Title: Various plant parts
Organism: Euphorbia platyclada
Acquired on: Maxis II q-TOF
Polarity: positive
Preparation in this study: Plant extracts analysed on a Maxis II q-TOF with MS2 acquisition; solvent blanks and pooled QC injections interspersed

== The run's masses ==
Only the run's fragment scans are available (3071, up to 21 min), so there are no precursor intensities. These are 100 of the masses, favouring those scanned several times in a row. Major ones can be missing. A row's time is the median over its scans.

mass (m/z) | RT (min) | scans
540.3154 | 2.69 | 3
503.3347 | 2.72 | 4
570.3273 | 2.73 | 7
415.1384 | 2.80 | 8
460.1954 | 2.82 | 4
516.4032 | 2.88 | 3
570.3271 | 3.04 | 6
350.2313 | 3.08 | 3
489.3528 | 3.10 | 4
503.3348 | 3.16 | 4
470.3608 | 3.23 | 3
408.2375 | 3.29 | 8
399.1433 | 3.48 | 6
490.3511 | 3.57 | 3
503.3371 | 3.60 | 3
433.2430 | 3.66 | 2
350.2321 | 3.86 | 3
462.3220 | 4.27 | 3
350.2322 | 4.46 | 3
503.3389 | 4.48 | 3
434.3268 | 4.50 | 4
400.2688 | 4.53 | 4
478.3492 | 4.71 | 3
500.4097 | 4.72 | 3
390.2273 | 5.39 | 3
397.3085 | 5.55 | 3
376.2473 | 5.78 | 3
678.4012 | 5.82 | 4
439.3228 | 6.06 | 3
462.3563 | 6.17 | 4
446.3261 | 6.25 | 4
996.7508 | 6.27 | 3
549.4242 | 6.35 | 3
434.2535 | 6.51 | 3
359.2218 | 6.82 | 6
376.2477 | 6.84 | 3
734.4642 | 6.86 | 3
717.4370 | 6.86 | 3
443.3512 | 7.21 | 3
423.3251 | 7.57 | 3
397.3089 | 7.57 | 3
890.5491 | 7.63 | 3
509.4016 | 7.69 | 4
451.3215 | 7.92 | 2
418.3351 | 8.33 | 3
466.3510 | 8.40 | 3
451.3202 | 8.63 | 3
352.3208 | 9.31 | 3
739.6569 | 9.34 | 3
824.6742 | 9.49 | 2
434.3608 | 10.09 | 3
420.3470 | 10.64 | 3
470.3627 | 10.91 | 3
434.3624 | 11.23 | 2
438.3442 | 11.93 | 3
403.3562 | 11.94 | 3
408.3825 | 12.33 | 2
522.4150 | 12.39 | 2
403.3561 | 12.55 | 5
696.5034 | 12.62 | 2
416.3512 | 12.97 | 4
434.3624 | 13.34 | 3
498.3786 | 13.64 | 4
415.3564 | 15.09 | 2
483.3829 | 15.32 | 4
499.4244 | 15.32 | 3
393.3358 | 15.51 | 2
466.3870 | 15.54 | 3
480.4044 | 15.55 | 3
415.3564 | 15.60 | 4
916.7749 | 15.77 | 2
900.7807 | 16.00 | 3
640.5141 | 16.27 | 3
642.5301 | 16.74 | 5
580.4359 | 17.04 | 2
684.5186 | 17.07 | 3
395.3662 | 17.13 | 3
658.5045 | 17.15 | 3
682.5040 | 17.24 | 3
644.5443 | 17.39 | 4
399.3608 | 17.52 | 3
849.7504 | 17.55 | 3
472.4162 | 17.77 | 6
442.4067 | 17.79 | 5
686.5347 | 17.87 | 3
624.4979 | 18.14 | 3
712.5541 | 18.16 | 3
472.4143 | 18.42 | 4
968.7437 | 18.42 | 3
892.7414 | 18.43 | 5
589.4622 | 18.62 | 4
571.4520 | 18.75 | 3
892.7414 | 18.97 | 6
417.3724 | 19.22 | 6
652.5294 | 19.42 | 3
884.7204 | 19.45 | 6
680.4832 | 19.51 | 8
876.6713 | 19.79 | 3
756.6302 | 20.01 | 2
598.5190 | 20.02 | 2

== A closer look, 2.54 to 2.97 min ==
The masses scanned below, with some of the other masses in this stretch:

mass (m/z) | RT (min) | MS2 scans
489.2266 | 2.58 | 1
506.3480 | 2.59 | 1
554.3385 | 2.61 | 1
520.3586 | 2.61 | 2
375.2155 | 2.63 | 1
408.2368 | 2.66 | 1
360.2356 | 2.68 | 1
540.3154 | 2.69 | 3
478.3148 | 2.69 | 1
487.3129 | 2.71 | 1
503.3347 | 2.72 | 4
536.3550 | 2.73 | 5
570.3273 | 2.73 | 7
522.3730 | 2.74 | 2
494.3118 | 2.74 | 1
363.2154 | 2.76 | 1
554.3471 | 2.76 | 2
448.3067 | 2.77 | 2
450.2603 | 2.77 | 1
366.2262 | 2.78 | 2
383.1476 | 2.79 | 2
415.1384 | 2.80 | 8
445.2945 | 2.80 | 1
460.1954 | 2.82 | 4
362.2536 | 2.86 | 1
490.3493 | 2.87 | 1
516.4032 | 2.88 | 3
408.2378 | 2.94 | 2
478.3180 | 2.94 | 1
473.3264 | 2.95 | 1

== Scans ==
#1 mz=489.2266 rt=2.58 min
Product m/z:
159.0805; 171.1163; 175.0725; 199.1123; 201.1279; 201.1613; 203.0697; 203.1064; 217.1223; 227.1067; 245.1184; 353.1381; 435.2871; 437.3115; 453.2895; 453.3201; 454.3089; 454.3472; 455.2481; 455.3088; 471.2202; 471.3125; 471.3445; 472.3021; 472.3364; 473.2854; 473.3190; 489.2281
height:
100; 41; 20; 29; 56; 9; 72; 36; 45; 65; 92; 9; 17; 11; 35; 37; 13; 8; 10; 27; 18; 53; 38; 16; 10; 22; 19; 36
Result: The ion at 245.1184 would be the monomer if this is a proton-bound dimer. Candidate ion formulas, none certain: C30H33O6+, score 0.09. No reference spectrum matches.

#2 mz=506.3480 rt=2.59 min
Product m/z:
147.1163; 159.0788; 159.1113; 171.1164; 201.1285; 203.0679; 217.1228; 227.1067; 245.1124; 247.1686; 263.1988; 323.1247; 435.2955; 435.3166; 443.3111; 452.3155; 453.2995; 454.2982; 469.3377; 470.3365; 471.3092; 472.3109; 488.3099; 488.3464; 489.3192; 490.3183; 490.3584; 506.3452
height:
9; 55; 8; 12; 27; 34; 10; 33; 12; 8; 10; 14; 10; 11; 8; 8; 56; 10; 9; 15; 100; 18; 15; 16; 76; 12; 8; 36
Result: Tentative composition C29H48NO6+. (p = 0.57).
Peak assignments:
- 506.3452 = C29H48NO6+ precursor
- 490.3183 = C28H44NO6+ (CH4 lost)
- 489.3192 = C29H45O6+ (NH3 lost)
- 471.3092 = C29H43O5+ (H2O + NH3 lost)
- 454.2982 = C28H40NO4+
- 453.2995 = C29H41O4+ (2 H2O + NH3 lost)
- 452.3155 = C29H42NO3+ (3 H2O lost)
- 443.3111 = C28H43O4+ (CH5NO2 lost)
- 263.1988 = C17H27O2+
- 247.1686 = C16H23O2+
- 227.1067 = C15H15O2+
- 217.1228 = C14H17O2+
- 203.0679 = C12H11O3+
- 201.1285 = C14H17O+
- 171.1164 = C13H15+
- 159.0788 = C11H11O+
- 147.1163 = C11H15+

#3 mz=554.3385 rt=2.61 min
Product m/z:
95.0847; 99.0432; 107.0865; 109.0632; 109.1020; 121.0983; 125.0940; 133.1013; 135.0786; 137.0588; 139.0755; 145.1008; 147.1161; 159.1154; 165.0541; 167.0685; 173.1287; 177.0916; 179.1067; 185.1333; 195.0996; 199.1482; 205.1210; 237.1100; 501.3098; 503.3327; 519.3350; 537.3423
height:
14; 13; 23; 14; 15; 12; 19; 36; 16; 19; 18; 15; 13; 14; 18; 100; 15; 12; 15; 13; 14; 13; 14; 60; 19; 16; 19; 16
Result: Small ions: 109.1020 C8H13+, 107.0865 C8H11+. Formula: undetermined. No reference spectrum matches.

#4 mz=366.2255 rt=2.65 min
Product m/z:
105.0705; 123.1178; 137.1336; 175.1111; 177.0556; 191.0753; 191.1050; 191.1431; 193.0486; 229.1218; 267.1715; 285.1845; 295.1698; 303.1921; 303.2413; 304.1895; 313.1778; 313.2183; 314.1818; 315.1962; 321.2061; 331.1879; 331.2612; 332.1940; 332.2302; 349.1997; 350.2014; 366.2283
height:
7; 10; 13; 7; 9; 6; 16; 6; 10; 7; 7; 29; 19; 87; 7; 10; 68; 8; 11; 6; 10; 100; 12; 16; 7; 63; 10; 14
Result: Likely formula C20H28O5 ([M+NH4]+, ion C20H32NO5+). (p = 0.97).
Peak assignments:
- 366.2283 = C20H32NO5+ precursor
- 349.1997 = C20H29O5+ (NH3 lost)
- 331.1879 = C20H27O4+ (H2O + NH3 lost)
- 321.2061 = C19H29O4+ (CH3NO lost)
- 313.1778 = C20H25O3+ (2 H2O + NH3 lost)
- 304.1895 = C18H26NO3+ (C2H6O2 lost)
- 303.1921 = C19H27O3+ (CH5NO2 lost)
- 295.1698 = C20H23O2+
- 285.1845 = C19H25O2+
- 267.1715 = C19H23O+
- 193.0486 = C10H9O4+
- 191.1431 = C13H19O+
- 191.1050 = C12H15O2+
- 177.0556 = C10H9O3+
- 175.1111 = C12H15O+
- 123.1178 = C9H15+
- 105.0705 = C8H9+

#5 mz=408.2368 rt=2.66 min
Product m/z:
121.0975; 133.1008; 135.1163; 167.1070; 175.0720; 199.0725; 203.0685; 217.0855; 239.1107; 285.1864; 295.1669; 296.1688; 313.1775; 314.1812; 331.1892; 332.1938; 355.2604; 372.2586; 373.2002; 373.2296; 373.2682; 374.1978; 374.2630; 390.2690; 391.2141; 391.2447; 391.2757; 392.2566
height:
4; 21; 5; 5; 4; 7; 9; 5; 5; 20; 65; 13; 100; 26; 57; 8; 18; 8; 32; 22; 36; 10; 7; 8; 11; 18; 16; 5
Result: Likely formula C22H30O6 ([M+NH4]+, ion C22H34NO6+). (p = 0.77).
Peak assignments:
- 391.2141 = C22H31O6+ (NH3 lost)
- 374.1978 = C21H28NO5+
- 373.2002 = C22H29O5+ (H2O + NH3 lost)
- 331.1892 = C20H27O4+ (C2H7NO2 lost)
- 313.1775 = C20H25O3+
- 295.1669 = C20H23O2+
- 285.1864 = C19H25O2+
- 217.0855 = C13H13O3+
- 203.0685 = C12H11O3+
- 167.1070 = C10H15O2+
- 135.1163 = C10H15+

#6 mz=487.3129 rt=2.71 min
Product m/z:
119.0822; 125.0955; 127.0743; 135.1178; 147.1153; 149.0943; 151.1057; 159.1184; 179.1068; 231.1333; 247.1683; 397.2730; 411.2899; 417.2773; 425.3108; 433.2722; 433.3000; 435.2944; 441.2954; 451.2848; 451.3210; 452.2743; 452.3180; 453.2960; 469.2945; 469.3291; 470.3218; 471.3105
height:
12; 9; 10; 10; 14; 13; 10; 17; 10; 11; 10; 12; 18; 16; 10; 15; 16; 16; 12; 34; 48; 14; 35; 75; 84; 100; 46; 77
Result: Mass differences fit H2O + NH3 to 452.2743. Small ions: 151.1057 C5H15N2O3+, 135.1178 C10H15+. Formula: undetermined. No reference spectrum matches.

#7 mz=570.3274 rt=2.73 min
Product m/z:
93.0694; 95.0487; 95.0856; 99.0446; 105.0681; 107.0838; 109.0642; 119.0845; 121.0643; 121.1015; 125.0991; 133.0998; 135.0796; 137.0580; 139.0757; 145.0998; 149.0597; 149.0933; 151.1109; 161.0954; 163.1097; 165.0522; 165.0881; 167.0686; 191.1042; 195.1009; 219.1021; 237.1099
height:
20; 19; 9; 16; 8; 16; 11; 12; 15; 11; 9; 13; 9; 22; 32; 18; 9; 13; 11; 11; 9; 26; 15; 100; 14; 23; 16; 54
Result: Tentative composition C29H48NO10+. (p = 0.76).
Peak assignments:
- 237.1099 = C13H17O4+
- 219.1021 = C13H15O3+
- 195.1009 = C11H15O3+
- 191.1042 = C12H15O2+
- 167.0686 = C9H11O3+
- 163.1097 = C11H15O+
- 161.0954 = C11H13O+
- 151.1109 = C10H15O+
- 149.0597 = C9H9O2+
- 145.0998 = C11H13+
- 139.0757 = C8H11O2+
- 137.0580 = C8H9O2+
- 135.0796 = C9H11O+
- 121.0643 = C8H9O+
- 119.0845 = C9H11+
- 109.0642 = C7H9O+
- 107.0838 = C8H11+
- 105.0681 = C8H9+
- 99.0446 = C5H7O2+
- 95.0856 = C7H11+
- 95.0487 = C6H7O+
- 93.0694 = C7H9+

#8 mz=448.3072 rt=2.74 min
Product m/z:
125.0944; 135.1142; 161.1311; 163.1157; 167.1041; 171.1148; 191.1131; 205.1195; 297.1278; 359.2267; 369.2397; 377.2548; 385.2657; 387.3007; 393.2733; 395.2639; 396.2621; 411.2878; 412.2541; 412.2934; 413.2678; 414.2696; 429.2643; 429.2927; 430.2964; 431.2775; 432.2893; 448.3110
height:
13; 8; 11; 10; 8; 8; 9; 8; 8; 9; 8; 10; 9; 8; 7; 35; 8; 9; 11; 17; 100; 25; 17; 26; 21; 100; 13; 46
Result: Tentative composition C26H42NO5+. (p = 0.80).
Peak assignments:
- 431.2775 = C26H39O5+ (NH3 lost)
- 430.2964 = C26H40NO4+ (H2O lost)
- 413.2678 = C26H37O4+ (H2O + NH3 lost)
- 369.2397 = C24H33O3+
- 205.1195 = C13H17O2+
- 171.1148 = C13H15+
- 125.0944 = C8H13O+

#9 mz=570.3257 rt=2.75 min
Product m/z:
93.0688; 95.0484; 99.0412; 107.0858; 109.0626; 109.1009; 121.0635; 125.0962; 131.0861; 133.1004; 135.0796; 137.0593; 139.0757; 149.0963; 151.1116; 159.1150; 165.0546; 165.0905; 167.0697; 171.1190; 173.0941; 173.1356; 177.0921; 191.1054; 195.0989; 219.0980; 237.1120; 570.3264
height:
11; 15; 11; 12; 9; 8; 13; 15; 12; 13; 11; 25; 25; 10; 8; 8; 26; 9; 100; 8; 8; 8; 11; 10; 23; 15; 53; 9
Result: Tentative composition C29H48NO10+. (p = 0.76).
Peak assignments:
- 570.3264 = C29H48NO10+ precursor
- 237.1120 = C13H17O4+
- 195.0989 = C11H15O3+
- 191.1054 = C12H15O2+
- 177.0921 = C11H13O2+
- 173.0941 = C12H13O+
- 167.0697 = C9H11O3+
- 165.0905 = C10H13O2+
- 165.0546 = C9H9O3+
- 159.1150 = C12H15+
- 151.1116 = C10H15O+
- 149.0963 = C10H13O+
- 139.0757 = C8H11O2+
- 137.0593 = C8H9O2+
- 135.0796 = C9H11O+
- 131.0861 = C10H11+
- 125.0962 = C8H13O+
- 121.0635 = C8H9O+
- 109.1009 = C8H13+
- 107.0858 = C8H11+
- 95.0484 = C6H7O+
- 93.0688 = C7H9+

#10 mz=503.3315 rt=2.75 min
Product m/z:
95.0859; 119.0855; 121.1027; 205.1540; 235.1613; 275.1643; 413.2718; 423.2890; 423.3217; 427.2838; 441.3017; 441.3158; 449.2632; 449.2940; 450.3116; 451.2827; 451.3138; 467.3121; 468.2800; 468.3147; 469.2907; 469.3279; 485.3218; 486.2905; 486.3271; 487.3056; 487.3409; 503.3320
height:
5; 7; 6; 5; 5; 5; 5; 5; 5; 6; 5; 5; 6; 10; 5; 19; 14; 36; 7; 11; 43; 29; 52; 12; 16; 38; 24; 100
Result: Tentative composition C30H47O6+. This scan alone may not settle the call. (p = 0.85).
Peak assignments:
- 503.3320 = C30H47O6+ precursor
- 487.3056 = C29H43O6+ (CH4 lost)
- 485.3218 = C30H45O5+ (H2O lost)
- 469.2907 = C29H41O5+
- 467.3121 = C30H43O4+ (2 H2O lost)
- 451.2827 = C29H39O4+
- 449.2940 = C26H41O6+ (C4H6 lost)
- 441.3017 = C28H41O4+ (C2H6O2 lost)
- 427.2838 = C27H39O4+ (C3H8O2 lost)
- 423.3217 = C29H43O2+ (CH4O4 lost)
- 423.2890 = C28H39O3+
- 413.2718 = C26H37O4+ (C4H10O2 lost)
- 275.1643 = C17H23O3+
- 119.0855 = C9H11+
- 95.0859 = C7H11+

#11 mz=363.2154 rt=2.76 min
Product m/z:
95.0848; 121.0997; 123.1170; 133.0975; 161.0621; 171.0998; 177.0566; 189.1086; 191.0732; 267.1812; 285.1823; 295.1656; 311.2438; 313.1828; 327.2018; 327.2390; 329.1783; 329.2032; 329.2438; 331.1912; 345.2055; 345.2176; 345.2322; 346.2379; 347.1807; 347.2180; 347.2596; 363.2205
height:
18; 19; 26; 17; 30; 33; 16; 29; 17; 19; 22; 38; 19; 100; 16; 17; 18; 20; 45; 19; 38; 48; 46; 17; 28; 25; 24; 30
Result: Tentative composition C21H31O5+. Some main peaks are unassigned, so the spectrum may be mixed.

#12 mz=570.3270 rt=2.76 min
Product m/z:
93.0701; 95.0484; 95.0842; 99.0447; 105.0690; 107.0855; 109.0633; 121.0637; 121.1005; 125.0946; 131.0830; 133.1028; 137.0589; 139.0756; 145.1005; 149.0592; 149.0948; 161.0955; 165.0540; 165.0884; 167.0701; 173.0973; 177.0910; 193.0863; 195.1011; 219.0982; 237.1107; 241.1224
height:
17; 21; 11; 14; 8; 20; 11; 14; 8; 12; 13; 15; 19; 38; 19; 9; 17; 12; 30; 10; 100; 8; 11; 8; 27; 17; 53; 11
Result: Tentative composition C29H48NO10+. (p = 0.76).
Peak assignments:
- 241.1224 = C16H17O2+
- 237.1107 = C13H17O4+
- 195.1011 = C11H15O3+
- 193.0863 = C11H13O3+
- 177.0910 = C11H13O2+
- 173.0973 = C12H13O+
- 167.0701 = C9H11O3+
- 165.0540 = C9H9O3+
- 161.0955 = C11H13O+
- 149.0948 = C10H13O+
- 149.0592 = C9H9O2+
- 145.1005 = C11H13+
- 139.0756 = C8H11O2+
- 137.0589 = C8H9O2+
- 125.0946 = C8H13O+
- 121.0637 = C8H9O+
- 109.0633 = C7H9O+
- 107.0855 = C8H11+
- 105.0690 = C8H9+
- 99.0447 = C5H7O2+
- 95.0842 = C7H11+
- 95.0484 = C6H7O+
- 93.0701 = C7H9+

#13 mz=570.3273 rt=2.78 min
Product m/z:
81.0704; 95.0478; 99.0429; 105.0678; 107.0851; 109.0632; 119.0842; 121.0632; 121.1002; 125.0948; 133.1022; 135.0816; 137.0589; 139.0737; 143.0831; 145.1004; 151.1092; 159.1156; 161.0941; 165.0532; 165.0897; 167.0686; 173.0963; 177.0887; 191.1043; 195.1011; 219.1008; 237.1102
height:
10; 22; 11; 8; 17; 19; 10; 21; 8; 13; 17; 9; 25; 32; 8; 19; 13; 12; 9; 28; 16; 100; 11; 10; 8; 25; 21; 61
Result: Tentative composition C29H48NO10+. (p = 0.76).
Peak assignments:
- 237.1102 = C13H17O4+
- 219.1008 = C13H15O3+
- 195.1011 = C11H15O3+
- 191.1043 = C12H15O2+
- 177.0887 = C11H13O2+
- 173.0963 = C12H13O+
- 167.0686 = C9H11O3+
- 165.0897 = C10H13O2+
- 165.0532 = C9H9O3+
- 161.0941 = C11H13O+
- 159.1156 = C12H15+
- 145.1004 = C11H13+
- 139.0737 = C8H11O2+
- 137.0589 = C8H9O2+
- 135.0816 = C9H11O+
- 125.0948 = C8H13O+
- 121.0632 = C8H9O+
- 119.0842 = C9H11+
- 109.0632 = C7H9O+
- 107.0851 = C8H11+
- 105.0678 = C8H9+
- 99.0429 = C5H7O2+
- 95.0478 = C6H7O+
- 81.0704 = C6H9+

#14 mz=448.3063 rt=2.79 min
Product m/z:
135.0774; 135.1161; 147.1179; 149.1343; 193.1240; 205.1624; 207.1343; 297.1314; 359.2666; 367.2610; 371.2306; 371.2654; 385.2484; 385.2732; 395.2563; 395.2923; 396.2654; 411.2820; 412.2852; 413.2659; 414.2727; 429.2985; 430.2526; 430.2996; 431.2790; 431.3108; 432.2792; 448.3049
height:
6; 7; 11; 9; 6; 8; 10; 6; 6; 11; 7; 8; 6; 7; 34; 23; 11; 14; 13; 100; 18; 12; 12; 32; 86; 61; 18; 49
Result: Composition C26H42NO5+; not identified further. (p = 0.92).
Peak assignments:
- 448.3049 = C26H42NO5+ precursor
- 431.2790 = C26H39O5+ (NH3 lost)
- 413.2659 = C26H37O4+ (H2O + NH3 lost)
- 412.2852 = C26H38NO3+ (2 H2O lost)
- 395.2563 = C26H35O3+ (2 H2O + NH3 lost)
- 385.2732 = C25H37O3+ (CH5NO2 lost)
- 367.2610 = C25H35O2+
- 193.1240 = C12H17O2+
- 147.1179 = C11H15+
- 135.1161 = C10H15+

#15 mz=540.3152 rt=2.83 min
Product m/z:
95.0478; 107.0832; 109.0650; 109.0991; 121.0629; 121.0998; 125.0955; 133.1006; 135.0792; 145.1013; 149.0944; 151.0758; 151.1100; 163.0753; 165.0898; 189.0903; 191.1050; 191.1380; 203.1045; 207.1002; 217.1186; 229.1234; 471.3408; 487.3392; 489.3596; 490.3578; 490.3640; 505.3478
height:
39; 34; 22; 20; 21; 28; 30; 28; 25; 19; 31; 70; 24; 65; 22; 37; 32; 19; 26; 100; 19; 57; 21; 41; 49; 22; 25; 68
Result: Likely formula C28H42O9 ([M+NH4]+, ion C28H46NO9+). (p = 0.92).
Peak assignments:
- 229.1234 = C15H17O2+
- 207.1002 = C12H15O3+
- 203.1045 = C13H15O2+
- 191.1050 = C12H15O2+
- 189.0903 = C12H13O2+
- 165.0898 = C10H13O2+
- 163.0753 = C10H11O2+
- 151.1100 = C10H15O+
- 151.0758 = C9H11O2+
- 149.0944 = C10H13O+
- 145.1013 = C11H13+
- 135.0792 = C9H11O+
- 125.0955 = C8H13O+
- 121.0629 = C8H9O+
- 109.0991 = C8H13+
- 109.0650 = C7H9O+
- 95.0478 = C6H7O+

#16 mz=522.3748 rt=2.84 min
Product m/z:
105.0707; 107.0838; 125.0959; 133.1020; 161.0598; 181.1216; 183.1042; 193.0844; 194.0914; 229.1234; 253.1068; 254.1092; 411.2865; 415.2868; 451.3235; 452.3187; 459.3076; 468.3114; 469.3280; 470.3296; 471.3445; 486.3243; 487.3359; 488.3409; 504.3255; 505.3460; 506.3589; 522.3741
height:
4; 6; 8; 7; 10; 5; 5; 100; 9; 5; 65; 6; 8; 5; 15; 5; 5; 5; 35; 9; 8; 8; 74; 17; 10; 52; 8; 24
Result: Likely formula C30H48O6 ([M+NH4]+, ion C30H52NO6+). This scan alone may not settle the call. (p = 0.75).
Peak assignments:
- 522.3741 = C30H52NO6+ precursor
- 505.3460 = C30H49O6+ (NH3 lost)
- 487.3359 = C30H47O5+ (H2O + NH3 lost)
- 469.3280 = C30H45O4+ (2 H2O + NH3 lost)
- 459.3076 = C28H43O5+
- 452.3187 = C29H42NO3+
- 451.3235 = C30H43O3+
- 411.2865 = C27H39O3+
- 253.1068 = C13H17O5+
- 229.1234 = C15H17O2+
- 193.0844 = C11H13O3+
- 181.1216 = C11H17O2+
- 161.0598 = C10H9O2+
- 125.0959 = C8H13O+
- 107.0838 = C8H11+
- 105.0707 = C8H9+

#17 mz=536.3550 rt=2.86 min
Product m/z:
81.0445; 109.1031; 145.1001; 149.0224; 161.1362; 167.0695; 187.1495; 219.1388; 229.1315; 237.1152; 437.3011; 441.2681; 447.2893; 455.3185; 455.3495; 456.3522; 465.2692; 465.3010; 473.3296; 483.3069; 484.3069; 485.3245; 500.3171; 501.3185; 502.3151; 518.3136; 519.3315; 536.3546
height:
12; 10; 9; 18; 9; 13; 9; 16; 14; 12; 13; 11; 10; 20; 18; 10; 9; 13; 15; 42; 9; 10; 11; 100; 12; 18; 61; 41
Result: Likely formula C30H46O7 ([M+NH4]+, ion C30H50NO7+). This scan alone may not settle the call. (p = 0.88).
Peak assignments:
- 536.3546 = C30H50NO7+ precursor
- 519.3315 = C30H47O7+ (NH3 lost)
- 502.3151 = C29H44NO6+
- 501.3185 = C30H45O6+ (H2O + NH3 lost)
- 484.3069 = C29H42NO5+
- 483.3069 = C30H43O5+ (2 H2O + NH3 lost)
- 473.3296 = C29H45O5+ (CH5NO2 lost)
- 465.3010 = C30H41O4+
- 455.3185 = C29H43O4+
- 447.2893 = C30H39O3+
- 437.3011 = C29H41O3+
- 219.1388 = C14H19O2+
- 187.1495 = C14H19+
- 167.0695 = C9H11O3+
- 149.0224 = C8H5O3+
- 145.1001 = C11H13+

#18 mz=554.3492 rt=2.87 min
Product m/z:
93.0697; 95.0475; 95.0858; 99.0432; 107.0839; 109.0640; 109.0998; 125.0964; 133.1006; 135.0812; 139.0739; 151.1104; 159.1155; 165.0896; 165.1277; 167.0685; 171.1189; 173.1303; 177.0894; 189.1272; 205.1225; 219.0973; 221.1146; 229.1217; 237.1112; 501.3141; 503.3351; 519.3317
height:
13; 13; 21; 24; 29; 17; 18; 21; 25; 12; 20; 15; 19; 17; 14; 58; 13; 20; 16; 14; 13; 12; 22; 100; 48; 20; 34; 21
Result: Candidate ion formulas, none certain: C33H48NO6+, score 0.16; C30H52NO6S+, score 0.08. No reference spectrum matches.

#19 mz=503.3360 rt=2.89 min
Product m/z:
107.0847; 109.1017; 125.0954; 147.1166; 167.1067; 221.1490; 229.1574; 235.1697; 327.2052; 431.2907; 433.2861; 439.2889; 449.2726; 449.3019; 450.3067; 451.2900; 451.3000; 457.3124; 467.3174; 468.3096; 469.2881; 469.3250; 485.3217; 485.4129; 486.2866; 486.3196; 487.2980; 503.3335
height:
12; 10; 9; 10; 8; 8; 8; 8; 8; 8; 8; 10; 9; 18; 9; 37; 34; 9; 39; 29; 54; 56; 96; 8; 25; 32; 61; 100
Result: Tentative composition C30H47O6+.

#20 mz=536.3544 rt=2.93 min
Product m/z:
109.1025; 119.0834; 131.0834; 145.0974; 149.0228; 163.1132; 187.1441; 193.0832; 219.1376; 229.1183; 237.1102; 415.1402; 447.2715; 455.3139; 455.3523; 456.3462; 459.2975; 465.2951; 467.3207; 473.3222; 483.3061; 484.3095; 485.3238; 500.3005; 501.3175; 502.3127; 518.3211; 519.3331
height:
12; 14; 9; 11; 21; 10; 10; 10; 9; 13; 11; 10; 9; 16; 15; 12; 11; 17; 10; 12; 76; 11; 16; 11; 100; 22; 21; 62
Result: Composition C30H50NO7+; not identified further. This scan alone may not settle the call. (p = 0.92).
Peak assignments:
- 519.3331 = C30H47O7+ (NH3 lost)
- 502.3127 = C29H44NO6+
- 501.3175 = C30H45O6+ (H2O + NH3 lost)
- 483.3061 = C30H43O5+ (2 H2O + NH3 lost)
- 473.3222 = C29H45O5+ (CH5NO2 lost)
- 465.2951 = C30H41O4+
- 456.3462 = C29H46NO3+ (CH4O4 lost)
- 455.3139 = C29H43O4+
- 447.2715 = C26H39O6+ (C4H11NO lost)
- 237.1102 = C13H17O4+
- 219.1376 = C14H19O2+
- 163.1132 = C11H15O+
- 149.0228 = C8H5O3+
- 131.0834 = C10H11+
- 119.0834 = C9H11+
- 109.1025 = C8H13+

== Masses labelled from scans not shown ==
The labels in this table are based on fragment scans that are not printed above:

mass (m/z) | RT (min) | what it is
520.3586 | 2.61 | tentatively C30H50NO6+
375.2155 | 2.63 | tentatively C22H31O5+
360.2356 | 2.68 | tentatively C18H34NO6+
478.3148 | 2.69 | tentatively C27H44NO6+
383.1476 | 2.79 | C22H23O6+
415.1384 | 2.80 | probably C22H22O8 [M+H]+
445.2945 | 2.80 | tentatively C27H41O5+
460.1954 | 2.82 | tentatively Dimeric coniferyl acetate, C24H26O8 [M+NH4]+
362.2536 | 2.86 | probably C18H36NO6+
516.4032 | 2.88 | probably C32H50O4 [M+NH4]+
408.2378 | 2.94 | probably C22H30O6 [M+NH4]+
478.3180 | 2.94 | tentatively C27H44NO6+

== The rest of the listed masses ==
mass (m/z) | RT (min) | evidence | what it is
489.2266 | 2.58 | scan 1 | unlabelled
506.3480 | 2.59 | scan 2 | tentatively C29H48NO6+
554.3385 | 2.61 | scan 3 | unlabelled
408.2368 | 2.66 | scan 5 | probably C22H30O6 [M+NH4]+
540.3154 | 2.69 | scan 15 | probably C28H42O9 [M+NH4]+
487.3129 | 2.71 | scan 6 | unlabelled
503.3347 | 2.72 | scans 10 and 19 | tentatively C30H47O6+
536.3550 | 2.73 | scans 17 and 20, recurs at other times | probably C30H46O7 [M+NH4]+ (perhaps background, or a peak's tail)
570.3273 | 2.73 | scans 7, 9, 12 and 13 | tentatively C29H48NO10+
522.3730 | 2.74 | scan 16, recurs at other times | probably C30H48O6 [M+NH4]+ (perhaps background, or a peak's tail)
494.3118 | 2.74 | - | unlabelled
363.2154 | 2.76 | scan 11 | tentatively C21H31O5+ (the spectrum may be mixed)
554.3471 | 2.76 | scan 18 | unlabelled
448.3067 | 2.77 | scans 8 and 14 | tentatively C26H42NO5+
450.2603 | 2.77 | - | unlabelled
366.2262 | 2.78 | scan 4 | probably C20H28O5 [M+NH4]+
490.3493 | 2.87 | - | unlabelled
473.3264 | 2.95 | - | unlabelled